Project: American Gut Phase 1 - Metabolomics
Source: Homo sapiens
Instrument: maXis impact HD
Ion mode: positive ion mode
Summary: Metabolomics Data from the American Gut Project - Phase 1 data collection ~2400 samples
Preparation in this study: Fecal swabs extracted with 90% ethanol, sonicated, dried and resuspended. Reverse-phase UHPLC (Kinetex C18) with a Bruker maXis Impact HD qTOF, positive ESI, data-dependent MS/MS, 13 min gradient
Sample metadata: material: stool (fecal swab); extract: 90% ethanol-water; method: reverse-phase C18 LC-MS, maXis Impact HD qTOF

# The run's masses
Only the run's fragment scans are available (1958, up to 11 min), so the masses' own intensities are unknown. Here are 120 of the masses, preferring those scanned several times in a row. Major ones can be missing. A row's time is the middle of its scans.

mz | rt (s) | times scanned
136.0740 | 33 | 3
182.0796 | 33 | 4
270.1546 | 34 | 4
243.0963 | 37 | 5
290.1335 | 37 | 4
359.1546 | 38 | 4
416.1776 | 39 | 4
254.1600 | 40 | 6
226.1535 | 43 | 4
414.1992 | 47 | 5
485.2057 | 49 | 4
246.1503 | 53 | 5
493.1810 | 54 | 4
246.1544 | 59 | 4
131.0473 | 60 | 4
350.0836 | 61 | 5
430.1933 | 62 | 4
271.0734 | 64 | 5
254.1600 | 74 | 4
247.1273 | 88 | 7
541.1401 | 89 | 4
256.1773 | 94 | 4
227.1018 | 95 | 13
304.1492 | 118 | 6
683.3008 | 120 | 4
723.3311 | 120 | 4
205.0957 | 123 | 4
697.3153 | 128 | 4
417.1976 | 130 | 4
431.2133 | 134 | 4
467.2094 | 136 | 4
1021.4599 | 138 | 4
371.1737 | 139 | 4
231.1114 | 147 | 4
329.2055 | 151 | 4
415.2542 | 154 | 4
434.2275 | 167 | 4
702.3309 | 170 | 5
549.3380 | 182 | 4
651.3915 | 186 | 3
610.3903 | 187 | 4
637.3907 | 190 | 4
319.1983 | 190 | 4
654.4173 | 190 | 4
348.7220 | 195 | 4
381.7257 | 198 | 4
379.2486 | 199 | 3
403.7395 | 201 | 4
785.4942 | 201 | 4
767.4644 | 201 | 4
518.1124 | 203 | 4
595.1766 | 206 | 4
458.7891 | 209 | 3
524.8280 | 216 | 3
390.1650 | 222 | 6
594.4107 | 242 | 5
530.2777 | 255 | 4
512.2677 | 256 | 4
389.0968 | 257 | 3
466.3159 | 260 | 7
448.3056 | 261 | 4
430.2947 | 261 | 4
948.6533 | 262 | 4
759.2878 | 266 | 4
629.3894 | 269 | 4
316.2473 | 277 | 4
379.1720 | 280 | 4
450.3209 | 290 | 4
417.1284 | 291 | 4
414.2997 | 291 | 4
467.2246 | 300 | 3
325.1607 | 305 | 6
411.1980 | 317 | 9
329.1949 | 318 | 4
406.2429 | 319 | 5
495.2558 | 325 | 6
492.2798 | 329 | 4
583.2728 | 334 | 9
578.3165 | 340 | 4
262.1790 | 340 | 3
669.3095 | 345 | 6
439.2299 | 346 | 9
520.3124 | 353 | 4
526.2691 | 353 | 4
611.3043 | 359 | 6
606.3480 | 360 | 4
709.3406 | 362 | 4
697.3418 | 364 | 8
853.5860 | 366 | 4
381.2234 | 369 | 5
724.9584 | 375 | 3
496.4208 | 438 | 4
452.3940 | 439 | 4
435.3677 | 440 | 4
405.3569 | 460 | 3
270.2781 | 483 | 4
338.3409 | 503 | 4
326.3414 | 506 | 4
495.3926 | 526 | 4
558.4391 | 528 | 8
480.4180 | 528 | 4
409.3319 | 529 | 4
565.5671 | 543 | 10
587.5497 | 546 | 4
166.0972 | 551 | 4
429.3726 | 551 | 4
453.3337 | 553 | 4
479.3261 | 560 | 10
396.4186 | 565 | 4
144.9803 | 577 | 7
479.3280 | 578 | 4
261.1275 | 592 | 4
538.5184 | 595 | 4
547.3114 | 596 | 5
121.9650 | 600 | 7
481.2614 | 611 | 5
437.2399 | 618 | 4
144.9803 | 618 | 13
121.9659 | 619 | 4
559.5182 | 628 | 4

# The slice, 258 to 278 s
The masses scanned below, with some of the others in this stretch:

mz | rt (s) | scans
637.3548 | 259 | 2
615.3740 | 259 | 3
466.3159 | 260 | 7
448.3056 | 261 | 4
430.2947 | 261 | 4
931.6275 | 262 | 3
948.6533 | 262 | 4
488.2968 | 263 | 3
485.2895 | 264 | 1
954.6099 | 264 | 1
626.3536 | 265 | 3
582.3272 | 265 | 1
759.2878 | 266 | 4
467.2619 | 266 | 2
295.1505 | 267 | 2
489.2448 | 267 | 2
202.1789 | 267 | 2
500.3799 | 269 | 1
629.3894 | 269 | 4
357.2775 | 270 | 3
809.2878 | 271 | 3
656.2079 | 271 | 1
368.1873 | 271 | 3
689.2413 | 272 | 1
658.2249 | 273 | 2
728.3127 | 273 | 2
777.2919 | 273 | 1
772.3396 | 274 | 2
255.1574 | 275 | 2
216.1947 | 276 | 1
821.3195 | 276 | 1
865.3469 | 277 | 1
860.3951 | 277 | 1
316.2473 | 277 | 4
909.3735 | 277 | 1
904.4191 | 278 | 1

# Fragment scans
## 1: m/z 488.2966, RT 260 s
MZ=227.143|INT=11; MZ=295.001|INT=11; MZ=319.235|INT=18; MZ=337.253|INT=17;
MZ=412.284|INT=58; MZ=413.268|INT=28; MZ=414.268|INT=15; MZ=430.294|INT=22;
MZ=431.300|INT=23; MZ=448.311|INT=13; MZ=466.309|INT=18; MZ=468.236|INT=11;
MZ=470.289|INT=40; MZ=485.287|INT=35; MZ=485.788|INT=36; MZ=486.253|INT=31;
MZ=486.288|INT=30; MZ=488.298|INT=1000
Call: Tentatively glycocholic acid, CC(CCC(=O)NCC(=O)O)C1CCC2C3C(O)CC4CC(O)CCC4(C)C3CC(O)C12C or a related isomer (C26H43NO6, [M+Na]+).
Peaks:
  227.143: C16H19O+
  470.289: C26H41NNaO5+ loss of H2O
  488.298: C26H43NNaO6+ (precursor)

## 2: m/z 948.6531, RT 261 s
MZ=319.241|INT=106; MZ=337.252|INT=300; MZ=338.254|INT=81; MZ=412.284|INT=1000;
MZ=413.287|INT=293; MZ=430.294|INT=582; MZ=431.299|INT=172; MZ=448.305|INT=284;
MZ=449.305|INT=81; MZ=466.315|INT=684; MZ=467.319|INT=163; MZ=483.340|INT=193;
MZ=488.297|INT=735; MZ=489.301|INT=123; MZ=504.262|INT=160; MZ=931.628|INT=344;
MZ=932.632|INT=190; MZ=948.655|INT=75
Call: Appears at about the same time as scan 1, and together they fit one molecule, C26H43NO6, as [M+Na]+ there and [2M+NH4]+ here. From this scan alone: Tentatively glycohyocholic acid, CC(CCC(=O)NCC(=O)O)C1CCC2C3C(O)C(O)C4CC(O)CCC4(C)C3CCC12C or a related isomer (C26H43NO6, [2M+NH4]+). Likely class: Steroids and steroid derivatives. This ion alone may not settle the call.
Peaks:
  319.241: C24H31+
  430.294: C26H40NO4+
  448.305: C26H42NO5+
  931.628: C52H87N2O12+ loss of NH3
  948.655: C52H90N3O12+ (precursor)

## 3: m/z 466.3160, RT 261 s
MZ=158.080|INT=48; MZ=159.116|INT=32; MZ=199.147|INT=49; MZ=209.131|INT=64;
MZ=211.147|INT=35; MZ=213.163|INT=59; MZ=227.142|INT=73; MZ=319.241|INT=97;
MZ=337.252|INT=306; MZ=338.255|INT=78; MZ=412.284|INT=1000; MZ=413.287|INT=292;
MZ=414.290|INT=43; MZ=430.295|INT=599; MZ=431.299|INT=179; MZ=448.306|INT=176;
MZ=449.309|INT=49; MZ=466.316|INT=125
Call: Comes out with scan 1, and the two masses fit one molecule, C26H43NO6, as [M+Na]+ there and [M+H]+ here. Level 2: glycocholic acid | C26H43NO6 | [M+H]+ | CC(CCC(=O)NCC(=O)O)C1CCC2C3C(O)CC4CC(O)CCC4(C)C3CC(O)C12C No standard was run, so an isomer is possible.
Peaks:
  158.080: C7H12NO3+ from *C(C)CCC(=O)NCC(=O)O
  159.116: C12H15+
  199.147: C15H19+
  209.131: C16H17+
  211.147: C16H19+
  213.163: C16H21+
  227.142: C16H19O+
  319.241: C24H31+
  337.252: C24H33O+
  412.284: C26H38NO3+ loss of 3 H2O
  430.295: C26H40NO4+ loss of 2 H2O
  448.306: C26H42NO5+ loss of H2O
  466.316: C26H44NO6+ (precursor)

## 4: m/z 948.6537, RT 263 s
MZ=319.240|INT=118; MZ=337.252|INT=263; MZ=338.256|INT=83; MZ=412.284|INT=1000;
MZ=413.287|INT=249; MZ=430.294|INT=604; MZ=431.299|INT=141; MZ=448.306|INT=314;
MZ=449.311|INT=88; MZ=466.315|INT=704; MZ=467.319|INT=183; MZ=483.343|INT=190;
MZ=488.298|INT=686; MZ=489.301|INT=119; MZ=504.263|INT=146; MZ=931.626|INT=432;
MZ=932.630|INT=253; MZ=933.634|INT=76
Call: Appears at about the same time as scan 3, and together they fit one molecule, C26H43NO6, as [M+H]+ there and [2M+NH4]+ here. Tentatively glycocholic acid, CC(CCC(=O)NCC(=O)O)C1CCC2C3C(O)CC4CC(O)CCC4(C)C3CC(O)C12C or a related isomer (C26H43NO6, [2M+NH4]+). This ion alone may not settle the call.
Peaks:
  319.240: C24H31+
  337.252: C24H33O+
  430.294: C26H40NO4+
  448.306: C26H42NO5+
  931.626: C52H87N2O12+ loss of NH3

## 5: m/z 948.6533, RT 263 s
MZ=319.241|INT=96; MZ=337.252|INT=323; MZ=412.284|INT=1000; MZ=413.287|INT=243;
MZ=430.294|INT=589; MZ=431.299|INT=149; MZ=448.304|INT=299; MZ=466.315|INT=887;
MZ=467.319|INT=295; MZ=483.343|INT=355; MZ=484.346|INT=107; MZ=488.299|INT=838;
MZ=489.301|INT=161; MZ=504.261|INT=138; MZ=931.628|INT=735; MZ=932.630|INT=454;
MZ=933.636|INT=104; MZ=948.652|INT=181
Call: Elutes with scan 3, and the two masses fit one molecule, C26H43NO6, as [M+H]+ there and [2M+NH4]+ here. Tentatively glycocholic acid, CC(CCC(=O)NCC(=O)O)C1CCC2C3C(O)CC4CC(O)CCC4(C)C3CC(O)C12C or a related isomer (C26H43NO6, [2M+NH4]+). This ion alone may not settle the call.
Peaks:
  319.241: C24H31+
  430.294: C26H40NO4+
  448.304: C26H42NO5+
  931.628: C52H87N2O12+ loss of NH3
  948.652: C52H90N3O12+ (precursor)

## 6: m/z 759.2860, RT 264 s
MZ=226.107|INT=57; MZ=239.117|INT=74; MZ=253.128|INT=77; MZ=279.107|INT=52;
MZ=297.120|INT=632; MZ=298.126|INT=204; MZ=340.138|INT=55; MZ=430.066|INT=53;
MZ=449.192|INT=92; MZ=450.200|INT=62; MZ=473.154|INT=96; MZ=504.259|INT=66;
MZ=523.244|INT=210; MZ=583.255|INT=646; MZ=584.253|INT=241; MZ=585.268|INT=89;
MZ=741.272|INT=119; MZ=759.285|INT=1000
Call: Likely formula C39H42N4O12 ([M+H]+, ion C39H43N4O12+). Likely class: Tetrapyrroles and derivatives. This scan alone may not settle the call.
Peaks:
  226.107: C11H16NO4+
  239.117: C15H15N2O+
  741.272: C39H41N4O11+ loss of H2O
  759.285: C39H43N4O12+ (precursor)

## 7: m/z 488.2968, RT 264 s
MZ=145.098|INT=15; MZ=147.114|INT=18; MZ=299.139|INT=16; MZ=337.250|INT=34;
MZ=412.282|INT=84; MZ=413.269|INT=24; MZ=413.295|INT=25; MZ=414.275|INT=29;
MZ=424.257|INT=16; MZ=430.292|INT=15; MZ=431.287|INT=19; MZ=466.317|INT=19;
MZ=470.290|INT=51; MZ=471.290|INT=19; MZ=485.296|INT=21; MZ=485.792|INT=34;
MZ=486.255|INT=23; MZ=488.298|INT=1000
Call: Elutes with scan 3, and the two masses fit one molecule, C26H43NO6, as [M+H]+ there and [M+Na]+ here. Tentatively glycocholic acid, CC(CCC(=O)NCC(=O)O)C1CCC2C3C(O)CC4CC(O)CCC4(C)C3CC(O)C12C or a related isomer (C26H43NO6, [M+Na]+).
Peaks:
  413.269: C26H37O4+
  413.295: C25H42NaO3+ loss of CHNO3
  488.298: C26H43NNaO6+ (precursor)

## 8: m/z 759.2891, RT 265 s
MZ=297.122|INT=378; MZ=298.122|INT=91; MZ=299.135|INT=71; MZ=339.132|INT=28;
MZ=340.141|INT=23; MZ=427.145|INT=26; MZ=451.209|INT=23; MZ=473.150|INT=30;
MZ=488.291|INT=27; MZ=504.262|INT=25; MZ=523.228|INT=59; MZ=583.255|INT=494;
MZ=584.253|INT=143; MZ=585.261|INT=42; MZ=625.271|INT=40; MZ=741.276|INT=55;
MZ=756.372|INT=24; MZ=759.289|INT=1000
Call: Likely formula C39H42N4O12 ([M+H]+, ion C39H43N4O12+). This scan alone may not settle the call.
Peaks:
  340.141: C22H18N3O+
  741.276: C39H41N4O11+ loss of H2O
  759.289: C39H43N4O12+ (precursor)

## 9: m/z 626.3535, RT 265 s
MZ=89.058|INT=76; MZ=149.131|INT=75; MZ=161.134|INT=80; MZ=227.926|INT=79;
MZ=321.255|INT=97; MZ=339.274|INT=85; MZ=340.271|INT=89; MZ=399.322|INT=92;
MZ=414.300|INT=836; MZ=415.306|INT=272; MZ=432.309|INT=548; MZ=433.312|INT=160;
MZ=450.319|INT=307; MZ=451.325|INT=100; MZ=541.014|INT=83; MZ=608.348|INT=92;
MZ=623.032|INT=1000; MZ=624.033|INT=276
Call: Likely formula C32H51NO11 ([M+H]+, ion C32H52NO11+).

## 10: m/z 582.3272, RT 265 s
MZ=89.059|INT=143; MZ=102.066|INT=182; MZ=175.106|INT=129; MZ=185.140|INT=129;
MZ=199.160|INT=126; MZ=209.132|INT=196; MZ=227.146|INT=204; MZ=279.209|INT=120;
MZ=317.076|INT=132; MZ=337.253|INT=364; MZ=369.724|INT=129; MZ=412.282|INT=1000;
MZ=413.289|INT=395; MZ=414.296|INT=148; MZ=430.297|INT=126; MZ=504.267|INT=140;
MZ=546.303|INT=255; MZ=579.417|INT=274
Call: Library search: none. No confident formula. Mass differences fit 2 H2O to 546.303. Fragments with one fitting formula: 89.059 C4H9O2+.

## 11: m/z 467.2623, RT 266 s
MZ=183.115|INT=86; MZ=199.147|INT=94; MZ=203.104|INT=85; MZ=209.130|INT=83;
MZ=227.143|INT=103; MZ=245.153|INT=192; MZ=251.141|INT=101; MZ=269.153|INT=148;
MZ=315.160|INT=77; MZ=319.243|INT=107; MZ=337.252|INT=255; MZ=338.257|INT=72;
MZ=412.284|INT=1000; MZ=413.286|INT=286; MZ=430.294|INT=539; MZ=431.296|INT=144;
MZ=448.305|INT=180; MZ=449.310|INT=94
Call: Ion formula probably C25H39O8+. This scan alone may not settle the call. Some main peaks are unassigned, so the spectrum may be mixed.

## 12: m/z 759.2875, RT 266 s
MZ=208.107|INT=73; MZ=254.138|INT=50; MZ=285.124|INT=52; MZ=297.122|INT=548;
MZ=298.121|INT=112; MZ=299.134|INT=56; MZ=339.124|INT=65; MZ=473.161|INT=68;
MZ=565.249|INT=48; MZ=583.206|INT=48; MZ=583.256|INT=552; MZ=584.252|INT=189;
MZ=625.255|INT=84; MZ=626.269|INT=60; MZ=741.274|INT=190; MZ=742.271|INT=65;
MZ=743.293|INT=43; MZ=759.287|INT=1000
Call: Likely formula C39H42N4O12 ([M+H]+, ion C39H43N4O12+). Likely class: Tetrapyrroles and derivatives.
Peaks:
  208.107: C10H14N3O2+
  254.138: C13H20NO4+
  741.274: C39H41N4O11+ loss of H2O
  759.287: C39H43N4O12+ (precursor)

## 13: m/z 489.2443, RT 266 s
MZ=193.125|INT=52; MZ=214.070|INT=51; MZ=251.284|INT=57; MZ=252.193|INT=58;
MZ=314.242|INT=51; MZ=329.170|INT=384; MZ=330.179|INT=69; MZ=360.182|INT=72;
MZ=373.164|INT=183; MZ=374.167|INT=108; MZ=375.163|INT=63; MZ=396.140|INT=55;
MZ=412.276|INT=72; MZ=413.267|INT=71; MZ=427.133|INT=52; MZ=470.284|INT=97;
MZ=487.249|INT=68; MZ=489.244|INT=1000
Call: Ion formula probably C25H38NaO8+. This scan alone may not settle the call.

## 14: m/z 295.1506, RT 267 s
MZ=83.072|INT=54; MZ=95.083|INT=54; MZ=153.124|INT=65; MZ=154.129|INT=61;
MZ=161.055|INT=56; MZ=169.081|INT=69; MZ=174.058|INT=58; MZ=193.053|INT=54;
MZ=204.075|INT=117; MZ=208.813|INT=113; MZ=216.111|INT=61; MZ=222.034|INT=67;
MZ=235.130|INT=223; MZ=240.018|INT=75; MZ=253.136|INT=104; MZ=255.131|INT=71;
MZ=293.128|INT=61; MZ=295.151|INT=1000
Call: Ion formula probably C14H24NaO5+. This scan alone may not settle the call.

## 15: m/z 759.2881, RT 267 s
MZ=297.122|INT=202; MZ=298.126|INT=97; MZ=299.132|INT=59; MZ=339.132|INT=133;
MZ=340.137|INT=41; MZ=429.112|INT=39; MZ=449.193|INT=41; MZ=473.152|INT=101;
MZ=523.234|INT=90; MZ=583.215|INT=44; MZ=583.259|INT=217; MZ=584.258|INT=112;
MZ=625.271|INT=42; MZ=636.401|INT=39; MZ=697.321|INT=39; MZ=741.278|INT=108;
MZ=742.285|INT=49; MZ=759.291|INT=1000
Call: Likely formula C39H42N4O12 ([M+H]+, ion C39H43N4O12+). This scan alone may not settle the call.
Peaks:
  741.278: C39H41N4O11+ loss of H2O

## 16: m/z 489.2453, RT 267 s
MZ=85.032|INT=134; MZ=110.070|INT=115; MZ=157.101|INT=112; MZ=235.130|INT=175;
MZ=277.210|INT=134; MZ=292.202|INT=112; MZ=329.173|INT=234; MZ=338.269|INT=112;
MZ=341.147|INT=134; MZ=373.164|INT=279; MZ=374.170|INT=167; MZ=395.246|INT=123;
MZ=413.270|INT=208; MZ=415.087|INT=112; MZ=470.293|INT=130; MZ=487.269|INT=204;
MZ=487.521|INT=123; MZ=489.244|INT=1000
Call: Ion formula probably C25H38NaO8+. This scan alone may not settle the call.

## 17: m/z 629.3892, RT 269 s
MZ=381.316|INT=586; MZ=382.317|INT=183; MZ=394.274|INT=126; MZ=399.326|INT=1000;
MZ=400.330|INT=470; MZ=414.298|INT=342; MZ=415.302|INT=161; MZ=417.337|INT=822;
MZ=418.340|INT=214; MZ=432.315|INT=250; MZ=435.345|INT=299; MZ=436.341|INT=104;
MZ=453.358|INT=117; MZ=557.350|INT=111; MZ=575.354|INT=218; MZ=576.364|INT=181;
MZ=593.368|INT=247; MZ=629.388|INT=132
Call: Likely formula C33H56O11 ([M+H]+, ion C33H57O11+).
Peaks:
  399.326: C27H43O2+
  417.337: C27H45O3+
  435.345: C27H47O4+ loss of C6H10O7
  453.358: C27H49O5+ loss of C6H8O6
  557.350: C33H49O7+
  575.354: C33H51O8+ loss of 3 H2O
  593.368: C33H53O9+ loss of 2 H2O
  629.388: C33H57O11+ (precursor)

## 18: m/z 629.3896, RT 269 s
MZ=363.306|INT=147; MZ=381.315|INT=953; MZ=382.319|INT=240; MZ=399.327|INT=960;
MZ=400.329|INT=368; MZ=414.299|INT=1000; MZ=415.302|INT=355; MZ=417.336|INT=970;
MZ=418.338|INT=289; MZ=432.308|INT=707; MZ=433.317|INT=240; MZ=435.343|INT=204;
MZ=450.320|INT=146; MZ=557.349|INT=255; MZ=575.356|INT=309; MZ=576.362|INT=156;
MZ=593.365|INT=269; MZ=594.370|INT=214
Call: Likely formula C33H56O11 ([M+H]+, ion C33H57O11+).
Peaks:
  363.306: C20H43O5+
  399.327: C27H43O2+
  417.336: C27H45O3+
  433.317: C23H45O7+ loss of C10H12O4
  435.343: C27H47O4+ loss of C6H10O7
  557.349: C33H49O7+
  575.356: C33H51O8+ loss of 3 H2O
  593.365: C33H53O9+ loss of 2 H2O

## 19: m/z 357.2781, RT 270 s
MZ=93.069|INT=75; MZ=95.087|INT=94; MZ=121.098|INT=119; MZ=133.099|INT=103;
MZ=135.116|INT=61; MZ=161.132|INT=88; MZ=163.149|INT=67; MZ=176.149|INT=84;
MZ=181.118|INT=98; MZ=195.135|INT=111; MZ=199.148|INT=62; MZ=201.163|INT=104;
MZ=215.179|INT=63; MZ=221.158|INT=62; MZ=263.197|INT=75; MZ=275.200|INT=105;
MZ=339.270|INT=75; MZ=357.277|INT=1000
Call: The ion is C24H37O2+.
Peaks:
  93.069: C7H9+
  133.099: C10H13+
  135.116: C10H15+
  161.132: C12H17+ loss of C12H20O2
  163.149: C12H19+ loss of C12H18O2
  195.135: C12H19O2+ loss of C12H18
  199.148: C15H19+ loss of C9H18O2
  201.163: C15H21+ loss of C9H16O2
  215.179: C16H23+ loss of C8H14O2
  263.197: C17H27O2+ loss of C7H10
  275.200: C18H27O2+ loss of C6H10
  357.277: C24H37O2+ (precursor)

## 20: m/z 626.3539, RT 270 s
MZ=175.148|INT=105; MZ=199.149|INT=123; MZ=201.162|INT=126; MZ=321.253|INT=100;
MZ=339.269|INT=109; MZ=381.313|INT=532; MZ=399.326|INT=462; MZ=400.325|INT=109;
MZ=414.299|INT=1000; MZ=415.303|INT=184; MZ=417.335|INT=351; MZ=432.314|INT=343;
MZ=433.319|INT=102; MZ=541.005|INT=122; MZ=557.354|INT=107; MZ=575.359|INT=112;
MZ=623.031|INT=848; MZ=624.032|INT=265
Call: Likely formula C32H51NO11 ([M+H]+, ion C32H52NO11+). Likely class: Steroids and steroid derivatives. This scan alone may not settle the call.
Ranked candidates for C32H51NO11 [M+H]+:
  Glycochenodeoxycholic acid 3-glucuronide, CC(CCC(=O)NCC(=O)O)C1CCC2C3C(O)CC4CC(OC5OC(C(=O)O)C(O)C(O)C5O)CCC4(C)C3CCC12C 0.11
  CC(CCC(=O)NCC(=O)O)C1CCC2C3CCC4CC(OC5OC(C(=O)O)C(O)C(O)C5O)CCC4(C)C3CC(O)C12C (in silico) 0.07
  other 0.82
Peaks:
  175.148: C13H19+
  201.162: C15H21+
  321.253: C24H33+
  339.269: C24H35O+
  381.313: C27H41O+
  399.326: C27H43O2+
  414.299: C26H40NO3+
  417.335: C27H45O3+

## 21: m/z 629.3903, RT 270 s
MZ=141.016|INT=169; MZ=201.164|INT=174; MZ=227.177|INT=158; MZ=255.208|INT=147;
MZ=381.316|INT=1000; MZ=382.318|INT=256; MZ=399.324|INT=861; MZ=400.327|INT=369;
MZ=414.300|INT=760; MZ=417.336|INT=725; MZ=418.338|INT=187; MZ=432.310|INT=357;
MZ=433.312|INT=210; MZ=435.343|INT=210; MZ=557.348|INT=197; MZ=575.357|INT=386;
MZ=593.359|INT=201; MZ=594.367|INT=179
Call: Ion formula probably C33H57O11+.
Peaks:
  141.016: C6H5O4+
  201.164: C15H21+
  227.177: C17H23+
  255.208: C19H27+
  399.324: C27H43O2+
  417.336: C27H45O3+
  435.343: C27H47O4+ loss of C6H10O7
  557.348: C33H49O7+
  575.357: C33H51O8+ loss of 3 H2O
  593.359: C33H53O9+ loss of 2 H2O

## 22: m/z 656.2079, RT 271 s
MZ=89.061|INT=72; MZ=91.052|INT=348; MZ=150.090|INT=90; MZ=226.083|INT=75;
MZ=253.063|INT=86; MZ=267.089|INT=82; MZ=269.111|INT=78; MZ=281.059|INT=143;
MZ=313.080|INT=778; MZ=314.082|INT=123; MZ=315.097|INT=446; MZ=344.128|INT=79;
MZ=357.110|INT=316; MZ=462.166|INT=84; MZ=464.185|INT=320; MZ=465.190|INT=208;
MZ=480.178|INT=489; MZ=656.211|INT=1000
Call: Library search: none. No confident formula. Mass differences fit C6H8O6 to 480.178. Fragments with one fitting formula: 89.061 C4H9O2+.

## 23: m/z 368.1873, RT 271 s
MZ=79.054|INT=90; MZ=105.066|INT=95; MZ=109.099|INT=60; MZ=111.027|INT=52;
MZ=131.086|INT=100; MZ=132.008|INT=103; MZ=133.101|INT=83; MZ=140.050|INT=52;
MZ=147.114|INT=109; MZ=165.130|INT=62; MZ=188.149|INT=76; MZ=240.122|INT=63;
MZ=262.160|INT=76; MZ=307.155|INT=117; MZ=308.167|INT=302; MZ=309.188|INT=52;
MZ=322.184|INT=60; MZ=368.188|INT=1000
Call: Likely formula C19H29NO4S ([M+H]+, ion C19H30NO4S+). This scan alone may not settle the call.
Peaks:
  79.054: C6H7+
  109.099: C8H13+
  111.027: C6H7S+
  131.086: C10H11+
  133.101: C10H13+
  308.167: C17H26NO2S+ loss of C2H4O2
  309.188: C18H29O2S+ loss of CHNO2
  322.184: C18H28NO2S+ loss of CH2O2
  368.188: C19H30NO4S+ (precursor)

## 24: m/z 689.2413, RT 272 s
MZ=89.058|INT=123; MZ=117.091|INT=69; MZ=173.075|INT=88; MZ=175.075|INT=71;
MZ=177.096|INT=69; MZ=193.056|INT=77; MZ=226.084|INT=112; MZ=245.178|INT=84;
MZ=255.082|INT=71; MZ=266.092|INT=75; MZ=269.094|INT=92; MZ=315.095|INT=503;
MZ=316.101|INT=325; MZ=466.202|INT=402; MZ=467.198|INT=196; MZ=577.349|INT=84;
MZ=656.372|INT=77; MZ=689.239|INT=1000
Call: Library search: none. No confident formula. Fragments with one fitting formula: 89.058 C4H9O2+.

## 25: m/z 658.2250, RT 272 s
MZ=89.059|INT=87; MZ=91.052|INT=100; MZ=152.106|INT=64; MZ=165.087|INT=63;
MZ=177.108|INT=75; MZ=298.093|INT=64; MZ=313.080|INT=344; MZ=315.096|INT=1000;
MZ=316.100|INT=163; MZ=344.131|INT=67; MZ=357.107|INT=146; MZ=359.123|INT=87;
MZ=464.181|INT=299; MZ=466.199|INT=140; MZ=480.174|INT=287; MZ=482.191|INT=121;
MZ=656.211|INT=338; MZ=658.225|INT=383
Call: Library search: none. No confident formula. Mass differences fit C6H8O6 to 482.191. Fragments with one fitting formula: 89.059 C4H9O2+.

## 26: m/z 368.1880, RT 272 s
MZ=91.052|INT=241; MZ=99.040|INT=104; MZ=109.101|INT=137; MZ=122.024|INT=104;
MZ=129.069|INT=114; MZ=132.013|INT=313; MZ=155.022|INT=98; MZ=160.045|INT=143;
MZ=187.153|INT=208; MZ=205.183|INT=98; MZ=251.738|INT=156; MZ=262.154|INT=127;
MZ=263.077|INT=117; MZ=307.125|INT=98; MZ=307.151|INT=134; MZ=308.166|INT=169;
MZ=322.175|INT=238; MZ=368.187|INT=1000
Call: Likely formula C19H29NO4S ([M+H]+, ion C19H30NO4S+). This scan alone may not settle the call.
Peaks:
  91.052: C7H7+
  109.101: C8H13+
  122.024: C6H4NO2+
  129.069: C10H9+
  308.166: C17H26NO2S+ loss of C2H4O2
  368.187: C19H30NO4S+ (precursor)

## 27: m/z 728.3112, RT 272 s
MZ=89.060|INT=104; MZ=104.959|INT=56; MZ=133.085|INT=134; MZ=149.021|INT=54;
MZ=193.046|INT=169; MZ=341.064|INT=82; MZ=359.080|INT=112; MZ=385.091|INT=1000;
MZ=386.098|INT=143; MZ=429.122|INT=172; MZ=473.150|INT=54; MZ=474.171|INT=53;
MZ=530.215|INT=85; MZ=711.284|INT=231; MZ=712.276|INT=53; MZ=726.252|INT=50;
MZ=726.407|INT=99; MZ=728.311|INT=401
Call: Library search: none. Candidate ion formulas, none certain: C34H50NO16+ 0.43; C35H54NO11S2+ 0.10. Mass differences fit NH3 to 711.284. Fragments with one fitting formula: 89.060 C4H9O2+.

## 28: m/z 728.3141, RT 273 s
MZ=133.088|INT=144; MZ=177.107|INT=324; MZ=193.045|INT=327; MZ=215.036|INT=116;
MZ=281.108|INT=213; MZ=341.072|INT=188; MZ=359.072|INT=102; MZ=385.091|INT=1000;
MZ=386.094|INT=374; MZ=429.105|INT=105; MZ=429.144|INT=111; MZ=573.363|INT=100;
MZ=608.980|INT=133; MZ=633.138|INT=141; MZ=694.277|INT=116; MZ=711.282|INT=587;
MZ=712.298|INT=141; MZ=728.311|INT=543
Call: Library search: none. No confident formula. Mass differences fit NH3 to 711.282.

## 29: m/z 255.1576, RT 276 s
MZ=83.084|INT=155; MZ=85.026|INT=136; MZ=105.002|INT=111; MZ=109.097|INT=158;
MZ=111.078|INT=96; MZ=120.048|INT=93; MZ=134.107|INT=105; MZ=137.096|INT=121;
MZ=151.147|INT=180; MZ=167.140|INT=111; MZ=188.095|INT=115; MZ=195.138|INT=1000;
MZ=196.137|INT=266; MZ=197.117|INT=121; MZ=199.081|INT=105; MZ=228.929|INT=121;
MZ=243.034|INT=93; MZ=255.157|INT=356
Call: Ion formula probably C12H24NaO4+. This scan alone may not settle the call.
Peaks:
  83.084: C6H11+ loss of C6H13NaO4
  85.026: C2H6NaO2+ loss of C10H18O2
  137.096: C9H13O+
  151.147: C11H19+
  195.138: C12H19O2+
  255.157: C12H24NaO4+ (precursor)

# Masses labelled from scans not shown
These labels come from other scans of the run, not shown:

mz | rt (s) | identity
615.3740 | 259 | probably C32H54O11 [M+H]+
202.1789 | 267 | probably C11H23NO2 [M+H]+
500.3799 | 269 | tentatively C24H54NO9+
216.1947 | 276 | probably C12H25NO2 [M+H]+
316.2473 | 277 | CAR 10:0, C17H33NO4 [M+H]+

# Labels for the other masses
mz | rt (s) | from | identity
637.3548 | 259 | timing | probably [M+Na]+ of the molecule that gives 615.3740 (C32H54O11)
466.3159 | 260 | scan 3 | putatively glycocholic acid, C26H43NO6 [M+H]+
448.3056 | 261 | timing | probably [M+H-H2O]+ of the molecule that gives 466.3159 (putatively glycocholic acid)
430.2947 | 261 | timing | probably [M+H-2H2O]+ of the molecule that gives 466.3159 (putatively glycocholic acid)
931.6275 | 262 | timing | probably [2M+H]+ of the molecule that gives 466.3159 (putatively glycocholic acid)
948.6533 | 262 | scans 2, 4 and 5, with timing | tentatively glycohyocholic acid or an isomer, C26H43NO6 [2M+NH4]+, though it may just be [2M+NH4]+ of the molecule that gives 466.3159 (putatively glycocholic acid)
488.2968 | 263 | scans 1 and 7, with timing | probably [M+Na]+ of the molecule that gives 466.3159 (putatively glycocholic acid)
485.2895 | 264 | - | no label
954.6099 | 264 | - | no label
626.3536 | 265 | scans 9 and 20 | probably C32H51NO11 [M+H]+
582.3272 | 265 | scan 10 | no label
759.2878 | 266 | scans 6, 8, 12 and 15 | probably C39H42N4O12 [M+H]+
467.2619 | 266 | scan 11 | tentatively C25H39O8+ (the spectrum may be mixed)
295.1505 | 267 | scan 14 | tentatively C14H24NaO5+
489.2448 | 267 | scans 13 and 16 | tentatively C25H38NaO8+
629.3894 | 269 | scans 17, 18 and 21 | probably C33H56O11 [M+H]+
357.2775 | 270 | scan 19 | C24H37O2+
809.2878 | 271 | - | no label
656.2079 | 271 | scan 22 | no label
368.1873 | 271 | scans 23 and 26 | probably C19H29NO4S [M+H]+
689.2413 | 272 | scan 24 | no label
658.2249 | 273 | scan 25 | no label
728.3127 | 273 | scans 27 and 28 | no label
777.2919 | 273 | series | probably a PEG-type polymer or detergent, one of a series with steps of C2H4O
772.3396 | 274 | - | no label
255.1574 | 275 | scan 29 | tentatively C12H24NaO4+
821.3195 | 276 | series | probably a PEG-type polymer or detergent, one of a series with steps of C2H4O
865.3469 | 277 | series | probably a PEG-type polymer or detergent, one of a series with steps of C2H4O
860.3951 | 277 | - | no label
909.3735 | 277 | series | probably a PEG-type polymer or detergent, one of a series with steps of C2H4O
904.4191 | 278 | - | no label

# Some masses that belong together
- At 259 s, 2 masses probably come from one molecule, C32H54O11: 615.3740 [M+H]+ and 637.3548 [M+Na]+.
- At 260 s, 5 masses probably come from one molecule, putatively glycocholic acid (C26H43NO6): 466.3159 [M+H]+, 488.2968 [M+Na]+, 448.3056 [M+H-H2O]+, 430.2947 [M+H-2H2O]+ and 931.6275 [2M+H]+.